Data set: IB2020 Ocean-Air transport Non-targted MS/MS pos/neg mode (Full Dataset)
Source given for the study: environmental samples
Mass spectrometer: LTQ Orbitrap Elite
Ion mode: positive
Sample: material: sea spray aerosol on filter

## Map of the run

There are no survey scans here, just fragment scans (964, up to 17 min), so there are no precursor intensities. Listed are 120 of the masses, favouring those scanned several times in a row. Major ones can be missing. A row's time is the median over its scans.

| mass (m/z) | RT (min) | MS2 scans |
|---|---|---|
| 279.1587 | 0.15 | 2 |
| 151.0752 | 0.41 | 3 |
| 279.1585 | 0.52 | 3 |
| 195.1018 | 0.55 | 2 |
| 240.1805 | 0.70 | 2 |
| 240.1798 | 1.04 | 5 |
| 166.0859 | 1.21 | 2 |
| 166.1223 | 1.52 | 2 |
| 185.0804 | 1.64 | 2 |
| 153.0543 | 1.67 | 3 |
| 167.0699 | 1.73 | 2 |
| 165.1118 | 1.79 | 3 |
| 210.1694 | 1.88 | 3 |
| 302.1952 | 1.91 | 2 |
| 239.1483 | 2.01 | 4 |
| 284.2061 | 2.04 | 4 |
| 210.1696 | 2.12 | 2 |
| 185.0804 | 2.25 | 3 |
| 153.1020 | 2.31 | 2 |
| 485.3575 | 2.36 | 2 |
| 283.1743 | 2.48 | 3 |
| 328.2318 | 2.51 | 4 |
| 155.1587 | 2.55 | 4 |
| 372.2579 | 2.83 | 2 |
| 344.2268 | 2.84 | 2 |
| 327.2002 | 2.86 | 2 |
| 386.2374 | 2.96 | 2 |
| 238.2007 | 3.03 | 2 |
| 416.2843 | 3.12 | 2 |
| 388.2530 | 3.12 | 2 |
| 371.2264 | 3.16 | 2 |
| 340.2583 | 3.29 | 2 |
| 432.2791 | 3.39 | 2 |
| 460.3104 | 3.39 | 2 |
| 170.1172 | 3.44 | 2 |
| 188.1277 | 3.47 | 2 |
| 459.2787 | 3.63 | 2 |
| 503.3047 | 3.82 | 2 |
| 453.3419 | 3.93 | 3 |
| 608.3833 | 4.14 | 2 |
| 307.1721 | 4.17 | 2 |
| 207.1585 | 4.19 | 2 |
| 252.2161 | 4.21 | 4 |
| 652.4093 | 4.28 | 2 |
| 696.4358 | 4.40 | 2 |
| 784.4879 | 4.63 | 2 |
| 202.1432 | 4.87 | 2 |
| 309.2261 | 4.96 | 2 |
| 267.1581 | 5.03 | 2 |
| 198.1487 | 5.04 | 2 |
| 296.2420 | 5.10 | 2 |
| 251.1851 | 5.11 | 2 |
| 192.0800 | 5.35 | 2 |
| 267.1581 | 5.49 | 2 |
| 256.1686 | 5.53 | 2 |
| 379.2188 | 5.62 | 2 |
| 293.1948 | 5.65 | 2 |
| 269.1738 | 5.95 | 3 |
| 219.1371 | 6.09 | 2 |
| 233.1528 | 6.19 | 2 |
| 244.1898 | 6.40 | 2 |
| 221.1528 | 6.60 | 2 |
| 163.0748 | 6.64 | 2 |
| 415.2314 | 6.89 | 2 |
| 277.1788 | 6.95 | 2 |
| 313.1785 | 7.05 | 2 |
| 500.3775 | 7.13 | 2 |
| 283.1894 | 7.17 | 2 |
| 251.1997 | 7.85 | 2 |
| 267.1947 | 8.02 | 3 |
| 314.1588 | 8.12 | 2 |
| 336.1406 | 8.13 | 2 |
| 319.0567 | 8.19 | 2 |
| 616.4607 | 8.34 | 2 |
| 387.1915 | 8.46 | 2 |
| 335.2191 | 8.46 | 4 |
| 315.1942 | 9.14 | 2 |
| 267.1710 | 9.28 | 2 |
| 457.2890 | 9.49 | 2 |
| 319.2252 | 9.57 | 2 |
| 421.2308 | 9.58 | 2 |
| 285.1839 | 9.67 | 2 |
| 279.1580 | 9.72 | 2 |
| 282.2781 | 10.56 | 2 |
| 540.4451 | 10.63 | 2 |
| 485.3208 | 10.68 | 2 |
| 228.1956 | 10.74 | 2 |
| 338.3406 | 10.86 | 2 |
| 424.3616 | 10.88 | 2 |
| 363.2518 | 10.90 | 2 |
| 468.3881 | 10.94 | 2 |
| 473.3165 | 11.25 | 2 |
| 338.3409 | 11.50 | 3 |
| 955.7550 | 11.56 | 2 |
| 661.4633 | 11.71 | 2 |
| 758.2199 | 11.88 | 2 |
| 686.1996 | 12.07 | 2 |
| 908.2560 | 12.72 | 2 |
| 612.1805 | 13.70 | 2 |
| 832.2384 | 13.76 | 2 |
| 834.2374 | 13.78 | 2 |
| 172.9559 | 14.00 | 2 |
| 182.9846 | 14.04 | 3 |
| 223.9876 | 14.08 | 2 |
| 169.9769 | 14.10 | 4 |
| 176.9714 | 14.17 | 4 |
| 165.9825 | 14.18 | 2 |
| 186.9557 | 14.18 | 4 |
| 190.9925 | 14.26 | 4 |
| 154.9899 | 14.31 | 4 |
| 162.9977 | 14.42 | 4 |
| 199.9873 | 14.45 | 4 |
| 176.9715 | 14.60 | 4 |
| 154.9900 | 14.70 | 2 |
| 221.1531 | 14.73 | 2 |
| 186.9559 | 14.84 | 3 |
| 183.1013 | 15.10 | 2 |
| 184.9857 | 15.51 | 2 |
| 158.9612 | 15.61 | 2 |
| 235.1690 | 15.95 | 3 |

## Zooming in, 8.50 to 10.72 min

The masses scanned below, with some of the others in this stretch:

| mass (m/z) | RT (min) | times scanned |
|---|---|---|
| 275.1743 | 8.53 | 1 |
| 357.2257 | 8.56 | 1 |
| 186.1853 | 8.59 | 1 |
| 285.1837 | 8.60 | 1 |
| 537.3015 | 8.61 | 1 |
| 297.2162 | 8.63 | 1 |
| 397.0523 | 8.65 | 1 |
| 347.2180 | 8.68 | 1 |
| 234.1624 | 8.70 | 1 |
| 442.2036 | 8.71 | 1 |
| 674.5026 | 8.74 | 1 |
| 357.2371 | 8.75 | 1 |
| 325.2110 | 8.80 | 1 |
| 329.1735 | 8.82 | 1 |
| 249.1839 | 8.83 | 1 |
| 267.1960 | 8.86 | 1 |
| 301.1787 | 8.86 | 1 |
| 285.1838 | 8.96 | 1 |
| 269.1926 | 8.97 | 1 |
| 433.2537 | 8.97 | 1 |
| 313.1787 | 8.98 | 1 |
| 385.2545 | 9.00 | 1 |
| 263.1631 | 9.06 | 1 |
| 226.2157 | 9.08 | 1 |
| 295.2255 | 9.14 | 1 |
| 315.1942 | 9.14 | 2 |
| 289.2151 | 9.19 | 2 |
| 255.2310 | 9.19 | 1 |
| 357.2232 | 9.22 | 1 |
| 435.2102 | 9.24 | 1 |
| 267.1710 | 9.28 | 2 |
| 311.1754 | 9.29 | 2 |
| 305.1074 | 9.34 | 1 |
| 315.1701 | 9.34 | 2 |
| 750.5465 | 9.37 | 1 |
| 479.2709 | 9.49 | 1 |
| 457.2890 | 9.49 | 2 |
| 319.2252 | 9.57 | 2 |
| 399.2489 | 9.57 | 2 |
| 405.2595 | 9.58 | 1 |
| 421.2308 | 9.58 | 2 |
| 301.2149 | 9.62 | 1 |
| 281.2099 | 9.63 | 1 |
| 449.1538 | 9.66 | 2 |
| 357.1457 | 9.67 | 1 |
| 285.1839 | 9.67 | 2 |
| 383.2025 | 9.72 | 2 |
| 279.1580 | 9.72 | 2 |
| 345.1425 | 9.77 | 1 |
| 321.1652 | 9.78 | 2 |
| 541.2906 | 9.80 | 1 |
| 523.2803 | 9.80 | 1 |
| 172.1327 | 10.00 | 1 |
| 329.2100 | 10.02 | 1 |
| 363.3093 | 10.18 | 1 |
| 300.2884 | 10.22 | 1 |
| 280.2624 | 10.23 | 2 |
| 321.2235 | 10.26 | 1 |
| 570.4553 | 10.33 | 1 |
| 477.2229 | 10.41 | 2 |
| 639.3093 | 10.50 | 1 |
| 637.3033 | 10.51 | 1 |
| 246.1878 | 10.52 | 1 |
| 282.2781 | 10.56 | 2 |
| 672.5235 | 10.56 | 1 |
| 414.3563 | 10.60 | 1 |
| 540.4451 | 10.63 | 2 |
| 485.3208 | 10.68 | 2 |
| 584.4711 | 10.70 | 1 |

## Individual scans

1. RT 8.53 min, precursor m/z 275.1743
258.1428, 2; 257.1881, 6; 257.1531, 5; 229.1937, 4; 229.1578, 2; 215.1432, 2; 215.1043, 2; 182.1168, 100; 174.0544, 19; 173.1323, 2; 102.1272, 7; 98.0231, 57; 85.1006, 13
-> Ion C16H23N2O2+, likely [M+H]+ of C16H22N2O2; structure open. (p = 0.96). Class: Benzene and substituted derivatives.
Peak formulas, by exact mass:
  85.1006 C6H13+
  98.0231 C4H4NO2+
  102.1272 C6H16N+
  174.0544 C10H8NO2+
  182.1168 C10H16NO2+

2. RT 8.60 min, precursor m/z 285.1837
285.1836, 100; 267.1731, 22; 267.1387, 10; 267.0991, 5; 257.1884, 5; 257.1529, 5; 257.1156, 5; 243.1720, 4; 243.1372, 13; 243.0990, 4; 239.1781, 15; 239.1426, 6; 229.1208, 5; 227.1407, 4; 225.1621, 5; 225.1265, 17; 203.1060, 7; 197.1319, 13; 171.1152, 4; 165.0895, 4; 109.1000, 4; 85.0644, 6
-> Ion formula C19H25O2+; adduct and structure open. (p = 1.00).
Peak formulas, by exact mass:
  85.0644 C5H9O+
  109.1000 C8H13+
  165.0895 C10H13O2+
  171.1152 C13H15+
  197.1319 C15H17+
  203.1060 C13H15O2+
  225.1265 C16H17O+
  225.1621 C17H21+
  229.1208 C15H17O2+
  239.1426 C17H19O+
  239.1781 C18H23+
  243.1372 C16H19O2+
  257.1529 C17H21O2+
  257.1884 C18H25O+
  267.1731 C19H23O+
  285.1836 precursor

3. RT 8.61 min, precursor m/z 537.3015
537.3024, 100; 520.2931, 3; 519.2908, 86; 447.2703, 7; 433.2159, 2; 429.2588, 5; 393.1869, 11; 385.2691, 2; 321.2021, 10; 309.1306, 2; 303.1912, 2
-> Ion C27H46NaO9+, likely [M+Na]+ of C27H46O9; structure open. (p = 0.98).
Peak formulas, by exact mass:
  321.2021 C17H30NaO4+
  393.1869 C19H30NaO7+
  429.2588 C24H38NaO5+
  447.2703 C24H40NaO6+
  519.2908 C27H44NaO8+
  537.3024 precursor

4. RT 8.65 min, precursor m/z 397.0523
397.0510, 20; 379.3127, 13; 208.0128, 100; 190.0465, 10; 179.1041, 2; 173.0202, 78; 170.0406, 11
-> Fluopyram, O=C(NCCc1ncc(C(F)(F)F)cc1Cl)c1ccccc1C(F)(F)F; C16H11ClF6N2O, [M+H]+. No standard was run. (p = 0.93).
Peak formulas, by exact mass:
  170.0406 C8H6F2NO+
  173.0202 C8H4F3O+
  190.0465 C8H7F3NO+
  208.0128 C8H6ClF3N+
  397.0510 precursor
Possible structures for C16H11ClF6N2O [M+H]+ (probability):
  Fluopyram, O=C(NCCc1ncc(C(F)(F)F)cc1Cl)c1ccccc1C(F)(F)F: 0.93
  other: 0.07

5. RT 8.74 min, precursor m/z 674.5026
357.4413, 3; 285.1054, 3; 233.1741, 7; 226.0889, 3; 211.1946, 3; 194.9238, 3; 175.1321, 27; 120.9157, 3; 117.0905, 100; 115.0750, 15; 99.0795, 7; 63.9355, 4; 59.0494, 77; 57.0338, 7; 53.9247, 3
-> PPG (11), CC(O)COC(C)COC(C)COC(C)COC(C)COC(C)COC(C)COC(C)COC(C)COC(C)COC(C)CO; C33H68O12, [M+NH4]+. No standard was run. (p = 0.93). Class: Organooxygen compounds.
Peak formulas, by exact mass:
  57.0338 C3H5O+
  59.0494 C3H7O+
  99.0795 C6H11O+
  115.0750 C6H11O2+
  117.0905 C6H13O2+
  175.1321 C9H19O3+
  233.1741 C12H25O4+
Possible structures for C33H68O12 [M+NH4]+ (probability):
  PPG (11), CC(O)COC(C)COC(C)COC(C)COC(C)COC(C)COC(C)COC(C)COC(C)COC(C)COC(C)CO: 0.93
  other: 0.07

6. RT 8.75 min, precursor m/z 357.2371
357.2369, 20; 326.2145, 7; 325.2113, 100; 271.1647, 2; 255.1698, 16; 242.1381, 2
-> Ion formula C18H33N2O5+; adduct and structure open. (p = 0.97).
Peak formulas, by exact mass:
  255.1698 C13H23N2O3+
  325.2113 C17H29N2O4+
  357.2369 precursor

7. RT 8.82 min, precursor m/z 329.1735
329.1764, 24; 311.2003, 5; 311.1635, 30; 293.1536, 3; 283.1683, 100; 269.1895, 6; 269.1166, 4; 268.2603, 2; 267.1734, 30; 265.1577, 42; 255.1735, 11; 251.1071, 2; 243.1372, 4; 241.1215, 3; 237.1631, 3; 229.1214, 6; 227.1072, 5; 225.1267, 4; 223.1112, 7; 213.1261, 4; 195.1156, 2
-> Ion formula C20H25O4+; adduct and structure open. (p = 1.00).
Peak formulas, by exact mass:
  223.1112 C16H15O+
  225.1267 C16H17O+
  229.1214 C15H17O2+
  255.1735 C18H23O+
  265.1577 C19H21O+
  267.1734 C19H23O+
  283.1683 C19H23O2+
  311.1635 C20H23O3+
  329.1764 precursor

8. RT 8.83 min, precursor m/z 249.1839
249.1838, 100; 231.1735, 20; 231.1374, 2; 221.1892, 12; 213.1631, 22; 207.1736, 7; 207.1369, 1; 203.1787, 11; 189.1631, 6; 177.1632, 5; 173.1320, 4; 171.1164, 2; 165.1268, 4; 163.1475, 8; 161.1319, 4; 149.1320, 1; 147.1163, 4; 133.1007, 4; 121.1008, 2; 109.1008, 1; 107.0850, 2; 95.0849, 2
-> Ion formula C16H25O2+; adduct and structure open. (p = 1.00).
Peak formulas, by exact mass:
  95.0849 C7H11+
  107.0850 C8H11+
  109.1008 C8H13+
  121.1008 C9H13+
  133.1007 C10H13+
  147.1163 C11H15+
  149.1320 C11H17+
  161.1319 C12H17+
  163.1475 C12H19+
  165.1268 C11H17O+
  171.1164 C13H15+
  173.1320 C13H17+
  177.1632 C13H21+
  189.1631 C14H21+
  203.1787 C15H23+
  207.1369 C13H19O2+
  207.1736 C14H23O+
  213.1631 C16H21+
  221.1892 C15H25O+
  231.1735 C16H23O+
  249.1838 precursor

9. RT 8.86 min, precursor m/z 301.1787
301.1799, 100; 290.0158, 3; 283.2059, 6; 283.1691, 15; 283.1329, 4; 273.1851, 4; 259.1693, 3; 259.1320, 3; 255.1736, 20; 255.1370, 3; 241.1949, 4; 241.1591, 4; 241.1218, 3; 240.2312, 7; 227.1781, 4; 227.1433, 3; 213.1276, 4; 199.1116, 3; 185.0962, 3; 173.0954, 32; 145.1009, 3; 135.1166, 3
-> Ion formula C19H25O3+; adduct and structure open. (p = 1.00).
Peak formulas, by exact mass:
  135.1166 C10H15+
  145.1009 C11H13+
  173.0954 C12H13O+
  185.0962 C13H13O+
  199.1116 C14H15O+
  227.1781 C17H23+
  241.1218 C16H17O2+
  255.1370 C17H19O2+
  255.1736 C18H23O+
  259.1320 C16H19O3+
  301.1799 precursor
Possible structures for C19H24O3 [M+H]+ (probability):
  Angustanoic acid G, CC(=O)c1ccc2c(c1)CCC1C(C)(C(=O)O)CCCC21C: 0.12
  CC(C)c1ccc2c(c1)C(=O)CC1C(C(=O)O)CCCC21C: 0.03
  other: 0.85

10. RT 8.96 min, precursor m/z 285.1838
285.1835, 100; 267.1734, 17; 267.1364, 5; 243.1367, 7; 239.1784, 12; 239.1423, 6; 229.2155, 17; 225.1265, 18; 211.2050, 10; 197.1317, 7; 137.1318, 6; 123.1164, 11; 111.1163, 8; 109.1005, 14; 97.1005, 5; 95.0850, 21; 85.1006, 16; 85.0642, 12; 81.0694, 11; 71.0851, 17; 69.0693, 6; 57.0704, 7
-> Ion formula C19H25O2+; adduct and structure open. (p = 1.00).
Peak formulas, by exact mass:
  57.0704 C4H9+
  69.0693 C5H9+
  71.0851 C5H11+
  81.0694 C6H9+
  85.0642 C5H9O+
  85.1006 C6H13+
  95.0850 C7H11+
  97.1005 C7H13+
  109.1005 C8H13+
  111.1163 C8H15+
  123.1164 C9H15+
  137.1318 C10H17+
  197.1317 C15H17+
  225.1265 C16H17O+
  239.1423 C17H19O+
  239.1784 C18H23+
  243.1367 C16H19O2+
  267.1734 C19H23O+
  285.1835 precursor
Possible structures for C19H26O3 [M+H-H2O]+ (probability):
  formestane, CC12CCC3C(CCC4=C(O)C(=O)CCC43C)C1CCC2=O: 0.14
  other: 0.86

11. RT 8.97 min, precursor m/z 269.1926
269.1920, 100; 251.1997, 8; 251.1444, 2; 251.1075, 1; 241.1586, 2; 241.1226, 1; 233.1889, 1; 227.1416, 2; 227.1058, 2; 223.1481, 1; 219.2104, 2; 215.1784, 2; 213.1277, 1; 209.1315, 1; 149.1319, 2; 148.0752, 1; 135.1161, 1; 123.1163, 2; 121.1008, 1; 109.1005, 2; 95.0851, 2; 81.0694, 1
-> Fragments with one fitting formula: 149.1319 C11H17+, 135.1161 C10H15+, 123.1163 C9H15+, 121.1008 C9H13+, 109.1005 C8H13+, 95.0851 C7H11+, 81.0694 C6H9+.

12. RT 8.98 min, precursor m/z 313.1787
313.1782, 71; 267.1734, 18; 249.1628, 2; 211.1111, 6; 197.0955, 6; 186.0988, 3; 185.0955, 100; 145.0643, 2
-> Ion formula C20H25O3+; adduct and structure open. (p = 1.00).
Peak formulas, by exact mass:
  185.0955 C13H13O+
  197.0955 C14H13O+
  211.1111 C15H15O+
  267.1734 C19H23O+
  313.1782 precursor

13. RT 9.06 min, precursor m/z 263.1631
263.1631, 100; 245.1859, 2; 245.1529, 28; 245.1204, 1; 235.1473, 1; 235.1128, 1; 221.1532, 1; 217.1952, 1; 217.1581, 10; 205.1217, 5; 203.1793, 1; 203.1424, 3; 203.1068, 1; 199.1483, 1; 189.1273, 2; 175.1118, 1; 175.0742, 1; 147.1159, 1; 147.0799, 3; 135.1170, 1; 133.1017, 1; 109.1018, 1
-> Ion C16H23O3+, likely [M+H]+ of C16H22O3; structure open. (p = 0.96).
Peak formulas, by exact mass:
  147.0799 C10H11O+
  147.1159 C11H15+
  189.1273 C13H17O+
  203.1424 C14H19O+
  205.1217 C13H17O2+
  217.1581 C15H21O+
  245.1529 C16H21O2+
  263.1631 precursor

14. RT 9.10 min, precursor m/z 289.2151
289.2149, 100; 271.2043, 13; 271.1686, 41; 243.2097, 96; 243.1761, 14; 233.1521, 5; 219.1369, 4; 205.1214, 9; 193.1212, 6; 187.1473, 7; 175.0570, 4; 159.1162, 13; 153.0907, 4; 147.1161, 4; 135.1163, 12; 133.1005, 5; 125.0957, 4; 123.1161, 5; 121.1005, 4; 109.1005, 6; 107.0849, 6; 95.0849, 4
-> Ion formula C19H29O2+; adduct and structure open. (p = 1.00).
Peak formulas, by exact mass:
  95.0849 C7H11+
  107.0849 C8H11+
  109.1005 C8H13+
  123.1161 C9H15+
  133.1005 C10H13+
  135.1163 C10H15+
  147.1161 C11H15+
  153.0907 C9H13O2+
  159.1162 C12H15+
  187.1473 C14H19+
  193.1212 C12H17O2+
  205.1214 C13H17O2+
  219.1369 C14H19O2+
  233.1521 C15H21O2+
  243.2097 C18H27+
  271.2043 C19H27O+
  289.2149 precursor

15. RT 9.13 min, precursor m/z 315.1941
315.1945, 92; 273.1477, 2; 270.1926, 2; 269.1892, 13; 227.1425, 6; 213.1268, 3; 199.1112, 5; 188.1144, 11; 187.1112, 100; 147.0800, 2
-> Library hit: 1,4a-dimethyl-9-oxo-7-propan-2-yl-3,4,10,10a-tetrahydro-2H-phenanthrene-1-carboxylic acid; C20H26O3; [M+H]+; C(C)(C)c1ccc2c(c1)C(=O)CC1C(C)(C(=O)O)CCCC21C. Isomers are not excluded.
Peak formulas, by exact mass:
  147.0800 C10H11O+
  187.1112 C13H15O+
  199.1112 C14H15O+
  213.1268 C15H17O+
  227.1425 C16H19O+
  269.1892 C19H25O+
  273.1477 C17H21O3+
  315.1945 precursor

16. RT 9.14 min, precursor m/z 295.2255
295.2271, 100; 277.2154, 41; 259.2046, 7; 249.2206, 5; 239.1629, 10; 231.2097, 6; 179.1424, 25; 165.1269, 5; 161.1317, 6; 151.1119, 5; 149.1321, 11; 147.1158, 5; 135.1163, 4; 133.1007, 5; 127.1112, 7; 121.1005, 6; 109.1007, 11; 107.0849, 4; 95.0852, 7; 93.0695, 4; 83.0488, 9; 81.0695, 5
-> Ion C18H31O3+, likely [M+H]+ of C18H30O3; structure open. (p = 0.85).
Peak formulas, by exact mass:
  81.0695 C6H9+
  83.0488 C5H7O+
  93.0695 C7H9+
  95.0852 C7H11+
  107.0849 C8H11+
  109.1007 C8H13+
  121.1005 C9H13+
  127.1112 C8H15O+
  133.1007 C10H13+
  135.1163 C10H15+
  147.1158 C11H15+
  149.1321 C11H17+
  151.1119 C10H15O+
  161.1317 C12H17+
  165.1269 C11H17O+
  179.1424 C12H19O+
  231.2097 C17H27+
  239.1629 C14H23O3+
  249.2206 C17H29O+
  259.2046 C18H27O+
  277.2154 C18H29O2+
  295.2271 precursor

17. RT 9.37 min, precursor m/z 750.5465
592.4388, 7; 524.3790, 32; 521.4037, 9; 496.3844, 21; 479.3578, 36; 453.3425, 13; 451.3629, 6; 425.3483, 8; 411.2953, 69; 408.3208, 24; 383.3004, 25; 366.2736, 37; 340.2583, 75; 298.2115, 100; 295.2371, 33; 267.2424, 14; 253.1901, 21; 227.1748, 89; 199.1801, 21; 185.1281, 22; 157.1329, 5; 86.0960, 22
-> Ion C39H72N7O7+, likely [M+H]+ of C39H71N7O7; structure open. (p = 0.97).
Peak formulas, by exact mass:
  86.0960 C5H12N+
  157.1329 C8H17N2O+
  185.1281 C9H17N2O2+
  199.1801 C11H23N2O+
  227.1748 C12H23N2O2+
  253.1901 C14H25N2O2+
  267.2424 C16H31N2O+
  295.2371 C17H31N2O2+
  298.2115 C15H28N3O3+
  340.2583 C18H34N3O3+
  366.2736 C20H36N3O3+
  383.3004 C20H39N4O3+
  408.3208 C23H42N3O3+
  411.2953 C21H39N4O4+
  451.3629 C25H47N4O3+
  453.3425 C24H45N4O4+
  479.3578 C26H47N4O4+
  496.3844 C26H50N5O4+
  521.4037 C29H53N4O4+
  524.3790 C27H50N5O5+
  592.4388 C32H58N5O5+
Possible structures for C39H71N7O7 [M+H]+ (probability):
  CC(C)CC1NC(=O)C(C)NC(=O)C(CC(C)C)NC(=O)C(CC(C)C)NC(=O)C(CC(C)C)NC(=O)C(CC(C)C)NC(=O)C(CC(C)C)NC1=O (in silico): 0.13
  other: 0.87

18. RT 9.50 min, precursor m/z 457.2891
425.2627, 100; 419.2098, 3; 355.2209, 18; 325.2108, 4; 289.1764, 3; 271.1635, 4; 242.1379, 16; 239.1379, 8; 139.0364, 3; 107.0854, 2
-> Tentative composition C23H41N2O7+. (p = 0.64).
Peak formulas, by exact mass:
  239.1379 C12H19N2O3+
  242.1379 C12H20NO4+
  355.2209 C18H31N2O5+
  425.2627 C22H37N2O6+

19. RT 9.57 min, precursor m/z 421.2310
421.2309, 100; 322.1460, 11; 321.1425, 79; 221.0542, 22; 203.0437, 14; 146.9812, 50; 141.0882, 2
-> Ion C18H39NaO7P+, likely [M+Na]+ of C18H39O7P; structure open. (p = 1.00).
Peak formulas, by exact mass:
  146.9812 C2H5NaO4P+
  203.0437 C6H13NaO4P+
  221.0542 C6H15NaO5P+
  321.1425 C12H27NaO6P+
  421.2309 precursor
Possible structures for C18H39O7P [M+Na]+ (probability):
  Tri(butoxyethyl)phosphate, CCCCOCCOP(=O)(OCCOCCCC)OCCOCCCC: 0.17
  other: 0.83

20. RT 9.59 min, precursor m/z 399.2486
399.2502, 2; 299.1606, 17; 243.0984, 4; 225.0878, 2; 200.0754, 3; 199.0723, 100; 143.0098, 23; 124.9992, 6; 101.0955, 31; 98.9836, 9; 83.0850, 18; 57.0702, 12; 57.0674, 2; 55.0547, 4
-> Elutes with scan 19, and the two masses fit one molecule, C18H39O7P, as [M+Na]+ there and [M+H]+ here. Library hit: Tri(butoxyethyl)phosphate; C18H39O7P; [M+H]+; CCCCOCCOP(=O)(OCCOCCCC)OCCOCCCC. Regioisomers cannot be ruled out by MS2.
Peak formulas, by exact mass:
  57.0702 C4H9+
  83.0850 C6H11+
  98.9836 H4O4P+
  101.0955 C6H13O+
  124.9992 C2H6O4P+
  143.0098 C2H8O5P+
  199.0723 C6H16O5P+
  225.0878 C8H18O5P+
  243.0984 C8H20O6P+
  299.1606 C12H28O6P+
  399.2502 precursor

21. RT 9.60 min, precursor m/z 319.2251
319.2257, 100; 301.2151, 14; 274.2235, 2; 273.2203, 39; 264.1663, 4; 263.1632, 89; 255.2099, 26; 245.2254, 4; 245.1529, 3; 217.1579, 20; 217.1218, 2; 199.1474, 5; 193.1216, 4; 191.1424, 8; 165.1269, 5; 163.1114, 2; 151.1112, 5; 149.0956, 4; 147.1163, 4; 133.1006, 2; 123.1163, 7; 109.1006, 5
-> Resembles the [M+H-H2O]+ spectrum of 7-hydroxy-1,4a-dimethyl-9-oxo-7-propan-2-yl-2,3,4,4b,5,6,10,10a-octahydrophenanthrene-1-carboxylic acid (CC(C)C1(O)C=C2C(=O)CC3C(C)(C(=O)O)CCCC3(C)C2CC1, m/z 317.2111); the precursor differs by +H2. That gives C20H31O3+. The link is tentative.
Peak formulas, by exact mass:
  109.1006 C8H13+
  123.1163 C9H15+
  133.1006 C10H13+
  147.1163 C11H15+
  149.0956 C10H13O+
  151.1112 C10H15O+
  163.1114 C11H15O+
  165.1269 C11H17O+
  191.1424 C13H19O+
  199.1474 C15H19+
  217.1579 C15H21O+
  245.1529 C16H21O2+
  245.2254 C18H29+
  255.2099 C19H27+
  263.1632 C16H23O3+
  273.2203 C19H29O+
  301.2151 C20H29O2+
  319.2257 precursor

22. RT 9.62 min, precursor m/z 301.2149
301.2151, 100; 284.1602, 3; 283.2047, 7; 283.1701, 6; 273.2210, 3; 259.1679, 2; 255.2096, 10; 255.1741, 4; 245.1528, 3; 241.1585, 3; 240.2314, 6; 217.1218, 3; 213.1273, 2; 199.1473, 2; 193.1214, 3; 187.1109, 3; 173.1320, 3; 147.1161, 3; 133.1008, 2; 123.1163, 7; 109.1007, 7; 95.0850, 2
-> Ion formula C20H29O2+; adduct and structure open. (p = 0.99).
Peak formulas, by exact mass:
  95.0850 C7H11+
  109.1007 C8H13+
  123.1163 C9H15+
  133.1008 C10H13+
  147.1161 C11H15+
  173.1320 C13H17+
  187.1109 C13H15O+
  193.1214 C12H17O2+
  199.1473 C15H19+
  213.1273 C15H17O+
  217.1218 C14H17O2+
  241.1585 C17H21O+
  245.1528 C16H21O2+
  255.1741 C18H23O+
  255.2096 C19H27+
  259.1679 C17H23O2+
  273.2210 C19H29O+
  283.2047 C20H27O+
  301.2151 precursor

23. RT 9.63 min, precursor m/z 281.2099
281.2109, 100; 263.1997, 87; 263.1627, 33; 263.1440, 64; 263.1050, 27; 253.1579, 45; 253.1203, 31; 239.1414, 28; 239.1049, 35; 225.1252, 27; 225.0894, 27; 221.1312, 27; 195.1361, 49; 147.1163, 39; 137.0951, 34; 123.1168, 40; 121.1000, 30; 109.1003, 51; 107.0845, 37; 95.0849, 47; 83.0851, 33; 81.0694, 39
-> Ion formula C17H29O3+; adduct and structure open. (p = 0.98).
Peak formulas, by exact mass:
  81.0694 C6H9+
  83.0851 C6H11+
  95.0849 C7H11+
  107.0845 C8H11+
  109.1003 C8H13+
  121.1000 C9H13+
  123.1168 C9H15+
  137.0951 C9H13O+
  147.1163 C11H15+
  195.1361 C12H19O2+
  263.1997 C17H27O2+
  281.2109 precursor
Possible structures for C17H28O3 [M+H]+ (probability):
  10,11-Epoxy-7-ethyl-3,11-dimethyl-2,6-tridecadienoate, CCC(=CCCC(C)=CC(=O)O)CCC1OC1(C)CC: 0.10
  CC(=O)OCC=C(C)CCC1C2(C)CCC(O2)C1(C)C: 0.06
  3-hydroxy-5,9,13-trimethyltetradeca-4,8,12-trienoic acid, CC(C)=CCCC(C)=CCCC(C)=CC(O)CC(=O)O: 0.04
  other: 0.80

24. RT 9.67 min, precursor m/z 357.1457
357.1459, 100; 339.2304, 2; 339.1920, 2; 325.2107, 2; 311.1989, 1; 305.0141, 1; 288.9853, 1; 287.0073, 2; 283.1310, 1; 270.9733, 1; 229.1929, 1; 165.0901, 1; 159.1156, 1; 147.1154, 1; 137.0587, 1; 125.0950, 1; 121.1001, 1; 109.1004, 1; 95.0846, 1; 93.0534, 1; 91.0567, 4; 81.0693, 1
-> Fragments with one fitting formula: 159.1156 C12H15+, 121.1001 C9H13+, 109.1004 C8H13+, 95.0846 C7H11+, 81.0693 C6H9+.

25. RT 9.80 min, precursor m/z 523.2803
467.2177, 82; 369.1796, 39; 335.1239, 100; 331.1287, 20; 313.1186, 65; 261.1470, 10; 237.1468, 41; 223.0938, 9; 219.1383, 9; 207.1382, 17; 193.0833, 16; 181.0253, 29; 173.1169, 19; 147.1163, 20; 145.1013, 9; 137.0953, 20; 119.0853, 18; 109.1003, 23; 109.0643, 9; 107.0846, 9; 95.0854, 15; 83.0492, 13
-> Losses from the precursor: C4H8 to 467.2177. Fragments with one fitting formula: 173.1169 C9H17O3+, 147.1163 C11H15+, 137.0953 C9H13O+, 119.0853 C9H11+, 109.1003 C8H13+, 109.0643 C7H9O+, 107.0846 C8H11+, 95.0854 C7H11+, 83.0492 C5H7O+.

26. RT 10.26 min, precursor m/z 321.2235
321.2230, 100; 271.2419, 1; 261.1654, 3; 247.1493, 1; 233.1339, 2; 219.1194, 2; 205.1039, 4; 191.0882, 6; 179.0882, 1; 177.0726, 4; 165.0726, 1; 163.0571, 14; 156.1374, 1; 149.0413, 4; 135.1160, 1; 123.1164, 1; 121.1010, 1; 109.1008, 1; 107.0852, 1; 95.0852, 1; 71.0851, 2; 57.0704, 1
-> Tentative composition C20H33OS+. (p = 0.64).
Peak formulas, by exact mass:
  57.0704 C4H9+
  71.0851 C5H11+
  95.0852 C7H11+
  107.0852 C8H11+
  109.1008 C8H13+
  121.1010 C9H13+
  123.1164 C9H15+
  135.1160 C10H15+
  149.0413 C9H9S+
  163.0571 C10H11S+
  165.0726 C10H13S+
  177.0726 C11H13S+
  179.0882 C11H15S+
  191.0882 C12H15S+
  205.1039 C13H17S+
  219.1194 C14H19S+
  233.1339 C15H21S+
  261.1654 C17H25S+
  321.2230 precursor

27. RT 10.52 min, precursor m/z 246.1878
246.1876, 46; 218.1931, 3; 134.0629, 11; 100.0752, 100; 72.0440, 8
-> Tentative composition C13H28NOS+. (p = 0.90).
Peak formulas, by exact mass:
  72.0440 C3H6NO+
  100.0752 C5H10NO+
  134.0629 C5H12NOS+
  246.1876 precursor
Possible structures for C13H27NOS [M+H]+ (probability):
  S-octyl N,N-diethylcarbamothioate, CCCCCCCCSC(=O)N(CC)CC: 0.49
  other: 0.51

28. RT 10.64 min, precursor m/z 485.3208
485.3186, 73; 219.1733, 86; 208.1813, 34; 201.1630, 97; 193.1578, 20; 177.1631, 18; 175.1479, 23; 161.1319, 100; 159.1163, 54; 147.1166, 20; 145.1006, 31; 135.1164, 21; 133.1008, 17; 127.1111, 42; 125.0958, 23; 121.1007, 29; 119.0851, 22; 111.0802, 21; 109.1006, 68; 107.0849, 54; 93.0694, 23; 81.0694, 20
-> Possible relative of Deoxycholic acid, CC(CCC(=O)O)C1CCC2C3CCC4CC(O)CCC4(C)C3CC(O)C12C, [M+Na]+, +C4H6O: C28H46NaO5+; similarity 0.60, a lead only. Tentative formulas, best first: C25H45N2O7+, score 0.58. If C25H45N2O7+: peaks explained: 219.1733 C15H23O+, 201.1630 C15H21+, 193.1578 C13H21O+, 177.1631 C13H21+, 175.1479 C13H19+, 161.1319 C12H17+, 159.1163 C12H15+, 147.1166 C11H15+, 145.1006 C11H13+, 135.1164 C10H15+, 133.1008 C10H13+, 127.1111 C8H15O+, 125.0958 C8H13O+, 121.1007 C9H13+, 119.0851 C9H11+, 111.0802 C7H11O+, 109.1006 C8H13+, 107.0849 C8H11+, 93.0694 C7H9+, 81.0694 C6H9+.

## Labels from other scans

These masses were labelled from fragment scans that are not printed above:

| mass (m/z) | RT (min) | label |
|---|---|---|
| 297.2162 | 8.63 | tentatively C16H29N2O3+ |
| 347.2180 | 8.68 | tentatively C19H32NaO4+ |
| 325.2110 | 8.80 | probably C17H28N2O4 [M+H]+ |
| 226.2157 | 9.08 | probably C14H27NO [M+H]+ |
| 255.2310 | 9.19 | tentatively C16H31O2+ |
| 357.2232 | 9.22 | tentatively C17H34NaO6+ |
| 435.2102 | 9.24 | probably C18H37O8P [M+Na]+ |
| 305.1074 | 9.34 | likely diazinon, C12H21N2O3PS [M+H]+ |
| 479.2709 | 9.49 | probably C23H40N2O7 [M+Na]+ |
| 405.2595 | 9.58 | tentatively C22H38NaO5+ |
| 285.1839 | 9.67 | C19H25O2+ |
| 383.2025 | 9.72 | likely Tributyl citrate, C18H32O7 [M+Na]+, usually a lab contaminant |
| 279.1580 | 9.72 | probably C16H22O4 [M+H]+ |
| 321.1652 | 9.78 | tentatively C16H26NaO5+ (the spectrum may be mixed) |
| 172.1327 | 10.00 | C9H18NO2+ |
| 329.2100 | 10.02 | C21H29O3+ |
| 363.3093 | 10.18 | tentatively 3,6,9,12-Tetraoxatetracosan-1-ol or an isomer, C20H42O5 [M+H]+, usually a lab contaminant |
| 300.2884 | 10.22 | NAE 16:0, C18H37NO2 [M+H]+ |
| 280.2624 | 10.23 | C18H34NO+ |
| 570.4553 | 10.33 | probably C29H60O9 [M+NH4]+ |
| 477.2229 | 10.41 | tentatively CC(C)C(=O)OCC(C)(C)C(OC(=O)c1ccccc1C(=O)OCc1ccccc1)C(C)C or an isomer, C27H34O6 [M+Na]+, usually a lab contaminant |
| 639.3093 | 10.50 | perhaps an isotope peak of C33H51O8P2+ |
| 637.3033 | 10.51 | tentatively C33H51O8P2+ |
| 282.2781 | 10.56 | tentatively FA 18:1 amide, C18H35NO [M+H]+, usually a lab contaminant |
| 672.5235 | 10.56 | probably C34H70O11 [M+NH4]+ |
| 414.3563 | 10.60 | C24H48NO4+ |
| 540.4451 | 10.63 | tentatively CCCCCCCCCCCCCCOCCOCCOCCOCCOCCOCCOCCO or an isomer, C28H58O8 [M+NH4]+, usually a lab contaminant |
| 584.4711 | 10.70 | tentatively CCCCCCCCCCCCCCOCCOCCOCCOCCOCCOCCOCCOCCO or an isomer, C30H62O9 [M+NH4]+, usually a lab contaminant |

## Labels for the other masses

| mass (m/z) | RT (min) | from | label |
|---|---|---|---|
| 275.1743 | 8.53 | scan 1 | probably C16H22N2O2 [M+H]+ |
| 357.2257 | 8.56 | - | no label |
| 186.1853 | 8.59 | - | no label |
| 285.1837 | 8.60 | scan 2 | C19H25O2+ |
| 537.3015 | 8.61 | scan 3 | probably C27H46O9 [M+Na]+ |
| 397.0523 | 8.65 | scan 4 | Fluopyram, C16H11ClF6N2O [M+H]+ |
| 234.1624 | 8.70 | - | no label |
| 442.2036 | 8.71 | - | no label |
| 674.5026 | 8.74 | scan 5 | PPG (11), C33H68O12 [M+NH4]+, usually a lab contaminant |
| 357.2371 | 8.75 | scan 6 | C18H33N2O5+ |
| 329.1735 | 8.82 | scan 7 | C20H25O4+ |
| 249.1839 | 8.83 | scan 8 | C16H25O2+ |
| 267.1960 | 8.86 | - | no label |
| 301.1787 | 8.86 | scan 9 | C19H25O3+ |
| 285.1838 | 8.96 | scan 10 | C19H25O2+ |
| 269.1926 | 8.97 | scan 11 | no label |
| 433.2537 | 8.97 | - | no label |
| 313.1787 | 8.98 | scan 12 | C20H25O3+ |
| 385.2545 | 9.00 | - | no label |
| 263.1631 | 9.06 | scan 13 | probably C16H22O3 [M+H]+ |
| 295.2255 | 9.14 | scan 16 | probably C18H30O3 [M+H]+ |
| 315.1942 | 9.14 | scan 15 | putatively 1,4a-dimethyl-9-oxo-7-propan-2-yl-3,4,10,10a-tetrahydro-2H-phenanthrene-1-carboxylic acid, C20H26O3 [M+H]+ |
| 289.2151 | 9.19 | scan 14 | C19H29O2+ |
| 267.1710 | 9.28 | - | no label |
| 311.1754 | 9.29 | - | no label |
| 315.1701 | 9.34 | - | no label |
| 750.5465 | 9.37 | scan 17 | probably C39H71N7O7 [M+H]+ |
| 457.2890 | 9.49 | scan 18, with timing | probably [M+H]+ of the molecule that gives 479.2709 (C23H40N2O7) |
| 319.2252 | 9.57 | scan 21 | C20H31O3+ |
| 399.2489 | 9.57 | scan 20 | putatively Tri(butoxyethyl)phosphate, C18H39O7P [M+H]+, usually a lab contaminant |
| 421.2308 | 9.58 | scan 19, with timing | probably [M+Na]+ of the molecule that gives 399.2489 (putatively Tri(butoxyethyl)phosphate), usually a lab contaminant |
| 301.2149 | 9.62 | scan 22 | C20H29O2+ |
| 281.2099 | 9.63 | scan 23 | C17H29O3+ |
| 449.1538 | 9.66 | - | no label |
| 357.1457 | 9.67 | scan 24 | no label |
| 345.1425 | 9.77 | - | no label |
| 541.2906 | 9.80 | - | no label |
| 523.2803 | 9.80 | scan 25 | no label |
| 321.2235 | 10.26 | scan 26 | tentatively C20H33OS+ |
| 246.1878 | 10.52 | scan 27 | tentatively C13H28NOS+ |
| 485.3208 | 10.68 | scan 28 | no label |

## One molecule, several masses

- At 9.49 min, 2 masses probably come from one molecule, C23H40N2O7: 479.2709 [M+Na]+ and 457.2890 [M+H]+.
- At 9.57 min, 2 masses probably come from one molecule, putatively Tri(butoxyethyl)phosphate (C18H39O7P), usually a lab contaminant: 399.2489 [M+H]+ and 421.2308 [M+Na]+.